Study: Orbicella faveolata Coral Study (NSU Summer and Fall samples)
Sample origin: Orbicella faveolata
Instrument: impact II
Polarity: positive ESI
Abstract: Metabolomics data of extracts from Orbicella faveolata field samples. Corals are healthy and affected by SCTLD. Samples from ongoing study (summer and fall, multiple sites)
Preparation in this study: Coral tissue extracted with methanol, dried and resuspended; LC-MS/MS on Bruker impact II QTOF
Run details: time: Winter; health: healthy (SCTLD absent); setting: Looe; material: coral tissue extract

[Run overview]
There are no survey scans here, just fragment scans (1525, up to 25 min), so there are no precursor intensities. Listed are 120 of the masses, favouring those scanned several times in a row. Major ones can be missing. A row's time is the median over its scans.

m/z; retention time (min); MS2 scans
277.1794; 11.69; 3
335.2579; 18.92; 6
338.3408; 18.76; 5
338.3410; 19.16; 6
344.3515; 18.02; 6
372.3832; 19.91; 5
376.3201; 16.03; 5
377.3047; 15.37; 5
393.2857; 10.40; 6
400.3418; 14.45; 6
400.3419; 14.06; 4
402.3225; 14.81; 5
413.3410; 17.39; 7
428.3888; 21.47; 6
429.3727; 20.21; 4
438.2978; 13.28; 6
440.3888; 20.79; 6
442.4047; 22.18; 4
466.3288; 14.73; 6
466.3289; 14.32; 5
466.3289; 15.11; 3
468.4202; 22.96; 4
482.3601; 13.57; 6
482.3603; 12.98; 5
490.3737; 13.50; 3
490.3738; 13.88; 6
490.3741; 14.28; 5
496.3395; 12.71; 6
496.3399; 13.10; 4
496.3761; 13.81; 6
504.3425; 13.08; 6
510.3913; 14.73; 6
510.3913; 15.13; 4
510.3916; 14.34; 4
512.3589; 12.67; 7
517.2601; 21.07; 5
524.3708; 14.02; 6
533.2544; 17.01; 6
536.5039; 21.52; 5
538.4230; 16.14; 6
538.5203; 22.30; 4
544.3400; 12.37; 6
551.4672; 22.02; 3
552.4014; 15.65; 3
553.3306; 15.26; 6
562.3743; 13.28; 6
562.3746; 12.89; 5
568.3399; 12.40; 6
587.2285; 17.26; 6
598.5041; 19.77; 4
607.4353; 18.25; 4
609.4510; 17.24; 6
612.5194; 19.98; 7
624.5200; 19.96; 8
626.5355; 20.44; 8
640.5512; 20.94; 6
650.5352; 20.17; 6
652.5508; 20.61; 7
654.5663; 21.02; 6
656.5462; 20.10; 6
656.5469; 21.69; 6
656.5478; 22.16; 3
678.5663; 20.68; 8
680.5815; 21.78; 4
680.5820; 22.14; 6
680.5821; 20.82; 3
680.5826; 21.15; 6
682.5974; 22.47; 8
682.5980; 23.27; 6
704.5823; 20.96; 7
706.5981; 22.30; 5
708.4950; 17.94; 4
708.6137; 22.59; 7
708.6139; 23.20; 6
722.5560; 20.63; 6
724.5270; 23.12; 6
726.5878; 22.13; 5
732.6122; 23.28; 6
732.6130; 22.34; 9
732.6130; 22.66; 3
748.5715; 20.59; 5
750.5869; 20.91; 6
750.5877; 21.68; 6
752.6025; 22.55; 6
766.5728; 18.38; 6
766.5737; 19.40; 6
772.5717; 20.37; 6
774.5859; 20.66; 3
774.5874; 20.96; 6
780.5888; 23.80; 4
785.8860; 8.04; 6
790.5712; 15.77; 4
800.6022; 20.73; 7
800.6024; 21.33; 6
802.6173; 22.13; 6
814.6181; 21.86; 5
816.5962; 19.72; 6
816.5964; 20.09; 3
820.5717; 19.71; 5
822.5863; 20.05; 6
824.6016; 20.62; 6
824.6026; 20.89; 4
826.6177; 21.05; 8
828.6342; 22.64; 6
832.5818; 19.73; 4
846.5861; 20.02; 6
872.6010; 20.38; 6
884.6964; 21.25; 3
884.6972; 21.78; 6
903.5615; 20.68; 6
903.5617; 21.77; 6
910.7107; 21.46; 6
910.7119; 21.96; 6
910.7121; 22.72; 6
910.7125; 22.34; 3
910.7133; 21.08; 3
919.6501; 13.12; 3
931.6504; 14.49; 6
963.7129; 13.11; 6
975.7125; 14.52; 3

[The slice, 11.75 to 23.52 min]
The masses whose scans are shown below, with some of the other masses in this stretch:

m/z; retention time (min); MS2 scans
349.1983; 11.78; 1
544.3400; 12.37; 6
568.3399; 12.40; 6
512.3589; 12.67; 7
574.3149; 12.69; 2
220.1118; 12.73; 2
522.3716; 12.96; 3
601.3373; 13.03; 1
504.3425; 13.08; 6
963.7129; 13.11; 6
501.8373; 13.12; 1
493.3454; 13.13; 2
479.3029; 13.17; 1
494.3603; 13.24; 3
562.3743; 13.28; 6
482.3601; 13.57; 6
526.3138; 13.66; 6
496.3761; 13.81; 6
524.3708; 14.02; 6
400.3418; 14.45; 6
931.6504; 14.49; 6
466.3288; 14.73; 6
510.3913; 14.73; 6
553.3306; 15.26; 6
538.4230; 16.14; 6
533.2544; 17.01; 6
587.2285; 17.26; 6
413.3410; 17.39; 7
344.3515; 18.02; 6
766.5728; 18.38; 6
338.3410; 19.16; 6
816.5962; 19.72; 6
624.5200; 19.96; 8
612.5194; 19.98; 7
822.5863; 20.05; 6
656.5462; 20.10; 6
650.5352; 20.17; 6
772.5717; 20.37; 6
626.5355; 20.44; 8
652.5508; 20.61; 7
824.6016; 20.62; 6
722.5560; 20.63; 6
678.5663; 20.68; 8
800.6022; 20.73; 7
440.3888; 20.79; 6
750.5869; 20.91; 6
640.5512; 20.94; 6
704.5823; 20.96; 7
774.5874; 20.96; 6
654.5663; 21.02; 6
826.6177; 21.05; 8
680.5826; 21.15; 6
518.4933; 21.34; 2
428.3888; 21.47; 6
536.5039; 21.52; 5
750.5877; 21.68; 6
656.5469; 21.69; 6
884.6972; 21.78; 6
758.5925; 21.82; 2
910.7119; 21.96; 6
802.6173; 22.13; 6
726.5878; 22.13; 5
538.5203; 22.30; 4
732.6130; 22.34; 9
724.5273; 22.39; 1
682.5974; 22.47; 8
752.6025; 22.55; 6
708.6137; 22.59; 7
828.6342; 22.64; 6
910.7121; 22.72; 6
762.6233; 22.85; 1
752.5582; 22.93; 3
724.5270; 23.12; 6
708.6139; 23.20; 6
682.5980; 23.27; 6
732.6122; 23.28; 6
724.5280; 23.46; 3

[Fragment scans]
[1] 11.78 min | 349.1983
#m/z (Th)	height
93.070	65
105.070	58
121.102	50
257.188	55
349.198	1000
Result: Ion formula probably C18H30NaO5+.
Annotated peaks: m/z 93.070 C7H9+ | m/z 105.070 C8H9+ | m/z 121.102 C9H13+ | m/z 257.188 C16H26NaO+ loss of C2H4O4 | m/z 349.198 C18H30NaO5+ (precursor)

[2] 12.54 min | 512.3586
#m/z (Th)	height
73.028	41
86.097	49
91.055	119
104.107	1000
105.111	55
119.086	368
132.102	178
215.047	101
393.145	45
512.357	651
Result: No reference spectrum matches. Formula: undetermined. Fragments with one fitting formula: 132.102 C6H14NO2+, 119.086 C9H11+, 104.107 C5H14NO+, 91.055 C7H7+.

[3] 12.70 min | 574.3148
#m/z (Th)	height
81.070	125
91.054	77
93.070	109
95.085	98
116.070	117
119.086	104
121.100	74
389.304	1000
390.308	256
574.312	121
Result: Probably LPS 22:4, C28H48NO9P, as [M+H]+.
Annotated peaks: m/z 81.070 C6H9+ | m/z 91.054 C7H7+ | m/z 93.070 C7H9+ | m/z 95.085 C7H11+ | m/z 116.070 C5H10NO2+ | m/z 119.086 C9H11+ | m/z 121.100 C9H13+ | m/z 389.304 C25H41O3+ loss of C3H8NO6P | m/z 574.312 C28H49NO9P+ (precursor)

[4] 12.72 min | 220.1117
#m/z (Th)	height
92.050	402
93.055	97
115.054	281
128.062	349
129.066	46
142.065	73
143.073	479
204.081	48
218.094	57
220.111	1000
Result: Likely N-phenyl-2H-naphthalen-1-imine, C1=Cc2ccccc2C(=Nc2ccccc2)C1 (C16H13N, [M+H]+).
Annotated peaks: m/z 92.050 C6H6N+ loss of C10H8 | m/z 115.054 C9H7+ loss of C7H7N | m/z 128.062 C10H8+• | m/z 142.065 C10H8N+ from *N=C1CC=Cc2ccccc21 | m/z 143.073 C10H9N+• | m/z 204.081 C15H10N+ loss of CH4 | m/z 220.111 C16H14N+ (precursor)
Structure candidates for C16H13N [M+H]+, most likely first: N-phenyl-2H-naphthalen-1-imine, C1=Cc2ccccc2C(=Nc2ccccc2)C1 0.72 | N-phenyl-1H-naphthalen-2-imine, C1=Cc2ccccc2CC1=Nc1ccccc1 0.06 | not listed 0.22

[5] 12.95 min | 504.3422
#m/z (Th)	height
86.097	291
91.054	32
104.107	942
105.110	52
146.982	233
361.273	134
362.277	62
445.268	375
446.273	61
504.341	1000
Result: A weak lead: LPC O-16:0, C24H52NO6P, [M+Na]+.
Annotated peaks: m/z 86.097 C5H12N+ | m/z 104.107 C5H14NO+ | m/z 146.982 C2H5NaO4P+ | m/z 445.268 C21H43NaO6P+ loss of C3H9N | m/z 504.341 C24H52NNaO6P+ (precursor)

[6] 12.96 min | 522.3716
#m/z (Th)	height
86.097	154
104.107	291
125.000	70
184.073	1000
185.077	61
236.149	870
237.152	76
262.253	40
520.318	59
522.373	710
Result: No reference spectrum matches. Formula: undetermined. Fragments with one fitting formula: 104.107 C5H14NO+, 86.097 C5H12N+.

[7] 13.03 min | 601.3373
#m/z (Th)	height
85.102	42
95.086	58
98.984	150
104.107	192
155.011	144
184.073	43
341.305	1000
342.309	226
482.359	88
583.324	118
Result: Probably LPI 18:0, C27H53O12P, as [M+H]+.
Annotated peaks: m/z 85.102 C6H13+ | m/z 95.086 C7H11+ | m/z 98.984 H4O4P+ | m/z 155.011 C3H8O5P+ | m/z 341.305 C21H41O3+ | m/z 583.324 C27H52O11P+ loss of H2O

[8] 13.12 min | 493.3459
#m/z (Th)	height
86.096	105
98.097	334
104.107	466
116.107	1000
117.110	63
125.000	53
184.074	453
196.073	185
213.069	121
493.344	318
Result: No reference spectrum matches. Formula: undetermined. Fragments with one fitting formula: 116.107 C6H14NO+, 104.107 C5H14NO+, 98.097 C6H12N+, 86.096 C5H12N+.

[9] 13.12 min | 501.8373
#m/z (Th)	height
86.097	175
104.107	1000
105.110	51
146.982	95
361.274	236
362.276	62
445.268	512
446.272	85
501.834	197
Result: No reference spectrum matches. Formula: undetermined. Fragments with one fitting formula: 104.107 C5H14NO+, 86.097 C5H12N+.

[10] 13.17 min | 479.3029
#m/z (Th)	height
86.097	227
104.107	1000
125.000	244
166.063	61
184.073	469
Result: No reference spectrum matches. Formula: undetermined. Fragments with one fitting formula: 104.107 C5H14NO+, 86.097 C5H12N+.

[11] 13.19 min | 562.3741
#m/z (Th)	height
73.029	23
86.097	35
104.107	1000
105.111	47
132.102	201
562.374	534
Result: Tentatively LDGCC 22:6, CCC=CCC=CCC=CCC=CCC=CCC=CCCC(=O)OCC(O)COC(OCC[N+](C)(C)C)C(=O)[O-] or a related isomer (C32H51NO7, [M+H]+). Likely class: Glycerolipids.
Annotated peaks: m/z 104.107 C5H14NO+ | m/z 132.102 C6H14NO2+ | m/z 562.374 C32H52NO7+ (precursor)

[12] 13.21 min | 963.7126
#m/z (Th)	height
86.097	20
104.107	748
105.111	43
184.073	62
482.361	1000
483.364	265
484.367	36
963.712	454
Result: This mass peaks at the same time as that of scan 5, and the two masses fit one molecule, C24H52NO6P, as [M+Na]+ there and [2M+H]+ here. The ion is then C48H105N2O12P2+.
Annotated peaks: m/z 104.107 C5H14NO+ | m/z 963.712 C48H105N2O12P2+ (precursor)

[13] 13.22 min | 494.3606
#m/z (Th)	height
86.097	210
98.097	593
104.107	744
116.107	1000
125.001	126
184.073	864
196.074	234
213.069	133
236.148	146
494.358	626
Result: Ion formula probably C25H53NO6P+.
Annotated peaks: m/z 86.097 C5H12N+ | m/z 98.097 C6H12N+ | m/z 104.107 C5H14NO+ | m/z 116.107 C6H14NO+ | m/z 125.001 C2H6O4P+ | m/z 196.074 C6H15NO4P+ | m/z 213.069 C10H14O3P+ | m/z 494.358 C25H53NO6P+ (precursor)

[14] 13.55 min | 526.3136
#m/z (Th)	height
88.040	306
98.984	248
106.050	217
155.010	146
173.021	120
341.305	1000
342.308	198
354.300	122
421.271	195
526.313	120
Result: A weak lead: LPS 18:0, C24H48NO9P, [M+H]+.
Annotated peaks: m/z 88.040 C3H6NO2+ | m/z 98.984 H4O4P+ | m/z 106.050 C3H8NO3+ | m/z 155.010 C3H8O5P+ | m/z 173.021 C3H10O6P+ | m/z 341.305 C21H41O3+ loss of C3H8NO6P | m/z 354.300 C21H40NO3+ loss of C3H9O6P | m/z 421.271 C21H42O6P+ loss of C3H7NO3 | m/z 526.313 C24H49NO9P+ (precursor)

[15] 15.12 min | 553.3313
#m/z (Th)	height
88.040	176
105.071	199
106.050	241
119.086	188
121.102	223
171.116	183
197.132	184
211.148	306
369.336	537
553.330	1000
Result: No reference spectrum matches. Formula: undetermined. Fragments with one fitting formula: 171.116 C13H15+, 121.102 C9H13+, 119.086 C9H11+, 106.050 C3H8NO3+, 105.071 C8H9+, 88.040 C3H6NO2+.

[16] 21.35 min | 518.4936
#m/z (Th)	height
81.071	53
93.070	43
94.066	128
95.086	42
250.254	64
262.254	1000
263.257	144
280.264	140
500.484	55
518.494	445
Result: The ion is C34H64NO2+.
Annotated peaks: m/z 81.071 C6H9+ | m/z 93.070 C7H9+ | m/z 94.066 C6H8N+ | m/z 95.086 C7H11+ | m/z 250.254 C17H32N+ | m/z 262.254 C18H32N+ | m/z 280.264 C18H34NO+ | m/z 500.484 C34H62NO+ loss of H2O | m/z 518.494 C34H64NO2+ (precursor)

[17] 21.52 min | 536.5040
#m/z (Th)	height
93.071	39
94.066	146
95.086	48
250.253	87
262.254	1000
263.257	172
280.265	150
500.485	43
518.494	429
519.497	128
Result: Likely formula C34H65NO3 ([M+H]+, ion C34H66NO3+). Likely class: Sphingolipids.
Annotated peaks: m/z 94.066 C6H8N+ | m/z 95.086 C7H11+ | m/z 250.253 C17H32N+ | m/z 262.254 C18H32N+ | m/z 500.485 C34H62NO+ loss of 2 H2O | m/z 518.494 C34H64NO2+ loss of H2O

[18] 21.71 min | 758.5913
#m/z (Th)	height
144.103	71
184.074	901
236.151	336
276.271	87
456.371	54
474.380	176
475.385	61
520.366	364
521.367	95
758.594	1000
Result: Level 3: DGTS 36:5 | C46H79NO7 | [M+H]+. Only the total of carbons and double bonds is known.
Annotated peaks: m/z 144.103 C7H14NO2+ | m/z 474.380 C26H52NO6+ | m/z 520.366 C30H50NO6+ | m/z 758.594 C46H80NO7+ (precursor)

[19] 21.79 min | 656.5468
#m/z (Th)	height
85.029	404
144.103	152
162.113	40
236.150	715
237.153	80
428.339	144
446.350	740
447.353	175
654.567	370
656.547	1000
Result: Fragments are those of a DGTS or DGTA betaine lipid. Mass fits DGTS 28:0, C38H73NO7, as [M+H]+. Sum composition; the individual chains are not resolved.
Annotated peaks: m/z 85.029 C4H5O2+ | m/z 144.103 C7H14NO2+ | m/z 162.113 C7H16NO3+ | m/z 236.150 C10H22NO5+ | m/z 428.339 C24H46NO5+ | m/z 446.350 C24H48NO6+ | m/z 656.547 C38H74NO7+ (precursor)

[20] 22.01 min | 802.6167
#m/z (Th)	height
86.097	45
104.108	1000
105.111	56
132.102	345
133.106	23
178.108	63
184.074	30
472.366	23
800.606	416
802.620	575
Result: Likely formula C48H83NO8 ([M+H]+, ion C48H84NO8+). Likely class: Glycerolipids.
Annotated peaks: m/z 86.097 C5H12N+ | m/z 104.108 C5H14NO+ | m/z 132.102 C6H14NO2+ | m/z 178.108 C7H16NO4+ | m/z 802.620 C48H84NO8+ (precursor)

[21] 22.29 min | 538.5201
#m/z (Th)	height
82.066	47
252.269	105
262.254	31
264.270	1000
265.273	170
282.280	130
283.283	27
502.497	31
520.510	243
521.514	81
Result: Cer 18:1;O2/16:0, C34H67NO3, [M+H]+; ceramide by its class-specific fragments. Double-bond positions are not determined.
Annotated peaks: m/z 82.066 C5H8N+ | m/z 252.269 C17H34N+ | m/z 264.270 C18H34N+ | m/z 282.280 C18H36NO+ | m/z 520.510 C34H66NO2+ loss of H2O

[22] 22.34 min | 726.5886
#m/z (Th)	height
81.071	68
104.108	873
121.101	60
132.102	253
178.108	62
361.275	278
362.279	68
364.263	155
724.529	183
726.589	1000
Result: Likely formula C42H79NO8 ([M+H]+, ion C42H80NO8+).
Annotated peaks: m/z 104.108 C5H14NO+ | m/z 121.101 C9H13+ | m/z 132.102 C6H14NO2+ | m/z 178.108 C7H16NO4+ | m/z 361.275 C23H37O3+ | m/z 364.263 C25H34NO+ | m/z 726.589 C42H80NO8+ (precursor)

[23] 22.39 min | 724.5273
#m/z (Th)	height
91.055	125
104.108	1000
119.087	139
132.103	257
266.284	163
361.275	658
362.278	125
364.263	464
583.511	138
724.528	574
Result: Likely formula C41H74NO7P ([M+H]+, ion C41H75NO7P+). Likely class: Glycerophospholipids.
Annotated peaks: m/z 104.108 C5H14NO+ | m/z 119.087 C9H11+ | m/z 132.103 C6H14NO2+ | m/z 266.284 C18H36N+ | m/z 361.275 C23H37O3+ | m/z 583.511 C39H67O3+ loss of C2H8NO4P | m/z 724.528 C41H75NO7P+ (precursor)

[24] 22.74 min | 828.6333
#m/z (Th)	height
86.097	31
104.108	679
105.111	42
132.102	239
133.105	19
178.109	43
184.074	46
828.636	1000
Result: Ion formula probably C50H86NO8+.
Annotated peaks: m/z 86.097 C5H12N+ | m/z 104.108 C5H14NO+ | m/z 132.102 C6H14NO2+ | m/z 828.636 C50H86NO8+ (precursor)

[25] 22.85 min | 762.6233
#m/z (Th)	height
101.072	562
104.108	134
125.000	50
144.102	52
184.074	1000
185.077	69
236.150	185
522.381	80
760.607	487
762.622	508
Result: Lipid: DGTS 36:3 (C46H83NO7, [M+H]+).
Annotated peaks: m/z 144.102 C7H14NO2+ | m/z 236.150 C10H22NO5+ | m/z 522.381 C30H52NO6+ | m/z 762.622 C46H84NO7+ (precursor)

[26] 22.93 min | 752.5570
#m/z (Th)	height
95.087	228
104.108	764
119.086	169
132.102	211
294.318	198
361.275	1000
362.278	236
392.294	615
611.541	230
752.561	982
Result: Lipid PE O-38:5 (C43H78NO7P, [M+H]+); chains and positions are not fixed.
Annotated peaks: m/z 95.087 C7H11+ | m/z 104.108 C5H14NO+ | m/z 119.086 C9H11+ | m/z 132.102 C6H14NO2+ | m/z 361.275 C23H37O3+ | m/z 611.541 C41H71O3+ loss of C2H8NO4P | m/z 752.561 C43H79NO7P+ (precursor)

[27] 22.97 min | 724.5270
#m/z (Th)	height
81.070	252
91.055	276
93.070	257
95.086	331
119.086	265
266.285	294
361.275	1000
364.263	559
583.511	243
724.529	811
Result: The ion is C41H75NO7P+. Likely class: Glycerophospholipids.
Annotated peaks: m/z 81.070 C6H9+ | m/z 91.055 C7H7+ | m/z 93.070 C7H9+ | m/z 95.086 C7H11+ | m/z 119.086 C9H11+ | m/z 266.285 C18H36N+ | m/z 361.275 C23H37O3+ | m/z 583.511 C39H67O3+ loss of C2H8NO4P | m/z 724.529 C41H75NO7P+ (precursor)

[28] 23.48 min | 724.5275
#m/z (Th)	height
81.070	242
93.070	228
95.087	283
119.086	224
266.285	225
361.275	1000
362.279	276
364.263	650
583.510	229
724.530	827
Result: The ion is C41H75NO7P+.
Annotated peaks: m/z 81.070 C6H9+ | m/z 93.070 C7H9+ | m/z 119.086 C9H11+ | m/z 266.285 C18H36N+ | m/z 361.275 C23H37O3+ | m/z 583.510 C39H67O3+ loss of C2H8NO4P | m/z 724.530 C41H75NO7P+ (precursor)

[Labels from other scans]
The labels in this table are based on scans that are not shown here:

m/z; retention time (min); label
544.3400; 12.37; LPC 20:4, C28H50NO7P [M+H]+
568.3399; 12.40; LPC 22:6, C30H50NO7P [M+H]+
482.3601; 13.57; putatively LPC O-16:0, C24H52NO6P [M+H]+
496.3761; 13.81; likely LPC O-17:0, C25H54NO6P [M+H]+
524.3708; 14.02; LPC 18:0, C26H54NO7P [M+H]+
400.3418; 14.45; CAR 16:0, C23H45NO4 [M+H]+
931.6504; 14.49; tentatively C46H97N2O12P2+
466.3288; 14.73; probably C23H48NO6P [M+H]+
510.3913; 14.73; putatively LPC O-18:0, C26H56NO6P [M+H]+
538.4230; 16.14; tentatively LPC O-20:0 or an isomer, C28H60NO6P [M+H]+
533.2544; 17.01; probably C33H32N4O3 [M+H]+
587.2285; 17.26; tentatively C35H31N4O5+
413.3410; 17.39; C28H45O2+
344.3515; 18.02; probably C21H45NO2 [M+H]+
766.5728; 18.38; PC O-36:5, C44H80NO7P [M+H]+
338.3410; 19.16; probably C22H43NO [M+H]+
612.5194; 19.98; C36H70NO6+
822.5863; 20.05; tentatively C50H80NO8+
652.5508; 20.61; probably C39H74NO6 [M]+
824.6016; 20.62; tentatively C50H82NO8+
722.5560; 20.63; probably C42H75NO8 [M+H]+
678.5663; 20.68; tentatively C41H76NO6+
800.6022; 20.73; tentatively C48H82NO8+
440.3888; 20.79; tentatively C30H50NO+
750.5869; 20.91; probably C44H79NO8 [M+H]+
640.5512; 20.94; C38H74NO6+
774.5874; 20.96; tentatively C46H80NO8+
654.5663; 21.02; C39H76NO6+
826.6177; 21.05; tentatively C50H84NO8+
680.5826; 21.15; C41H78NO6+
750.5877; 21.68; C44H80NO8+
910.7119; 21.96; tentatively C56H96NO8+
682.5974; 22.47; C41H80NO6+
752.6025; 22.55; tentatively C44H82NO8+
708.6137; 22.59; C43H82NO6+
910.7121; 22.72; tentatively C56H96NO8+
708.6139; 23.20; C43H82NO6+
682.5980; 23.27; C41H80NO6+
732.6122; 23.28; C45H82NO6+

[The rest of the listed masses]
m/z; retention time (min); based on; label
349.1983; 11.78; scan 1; tentatively C18H30NaO5+
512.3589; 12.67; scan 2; unknown
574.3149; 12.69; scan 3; likely LPS 22:4, C28H48NO9P [M+H]+
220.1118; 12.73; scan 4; likely N-phenyl-2H-naphthalen-1-imine, C16H13N [M+H]+
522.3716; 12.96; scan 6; unknown
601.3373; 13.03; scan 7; likely LPI 18:0, C27H53O12P [M+H]+
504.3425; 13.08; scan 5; tentatively LPC O-16:0, C24H52NO6P [M+Na]+
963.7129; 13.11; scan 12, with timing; probably [2M+H]+ of the molecule that gives 504.3425 (tentatively LPC O-16:0)
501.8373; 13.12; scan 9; unknown
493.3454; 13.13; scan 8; unknown
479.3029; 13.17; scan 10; unknown
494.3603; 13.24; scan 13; tentatively C25H53NO6P+
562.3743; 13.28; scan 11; tentatively LDGCC 22:6 or an isomer, C32H51NO7 [M+H]+
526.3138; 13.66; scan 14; tentatively LPS 18:0, C24H48NO9P [M+H]+
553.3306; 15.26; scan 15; unknown
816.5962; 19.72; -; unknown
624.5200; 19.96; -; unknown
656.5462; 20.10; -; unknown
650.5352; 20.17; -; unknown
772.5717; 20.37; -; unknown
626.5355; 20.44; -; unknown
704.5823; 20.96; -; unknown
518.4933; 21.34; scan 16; C34H64NO2+
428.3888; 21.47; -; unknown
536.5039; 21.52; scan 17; probably C34H65NO3 [M+H]+
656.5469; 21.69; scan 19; DGTS 28:0, C38H73NO7 [M+H]+
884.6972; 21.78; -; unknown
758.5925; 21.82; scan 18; DGTS 36:5, C46H79NO7 [M+H]+
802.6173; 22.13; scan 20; probably C48H83NO8 [M+H]+
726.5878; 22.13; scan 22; probably C42H79NO8 [M+H]+
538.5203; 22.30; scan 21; Cer 18:1;O2/16:0, C34H67NO3 [M+H]+
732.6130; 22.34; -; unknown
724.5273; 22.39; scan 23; probably C41H74NO7P [M+H]+
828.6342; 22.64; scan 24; tentatively C50H86NO8+
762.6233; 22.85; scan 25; DGTS 36:3, C46H83NO7 [M+H]+
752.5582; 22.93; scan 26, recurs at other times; PE O-38:5, C43H78NO7P [M+H]+ (perhaps background, or a peak's tail)
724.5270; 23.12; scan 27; C41H75NO7P+
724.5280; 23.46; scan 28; C41H75NO7P+

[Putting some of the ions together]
- At 13.08 min, 2 masses probably come from one molecule, tentatively LPC O-16:0 (C24H52NO6P): 504.3425 [M+Na]+ and 963.7129 [2M+H]+.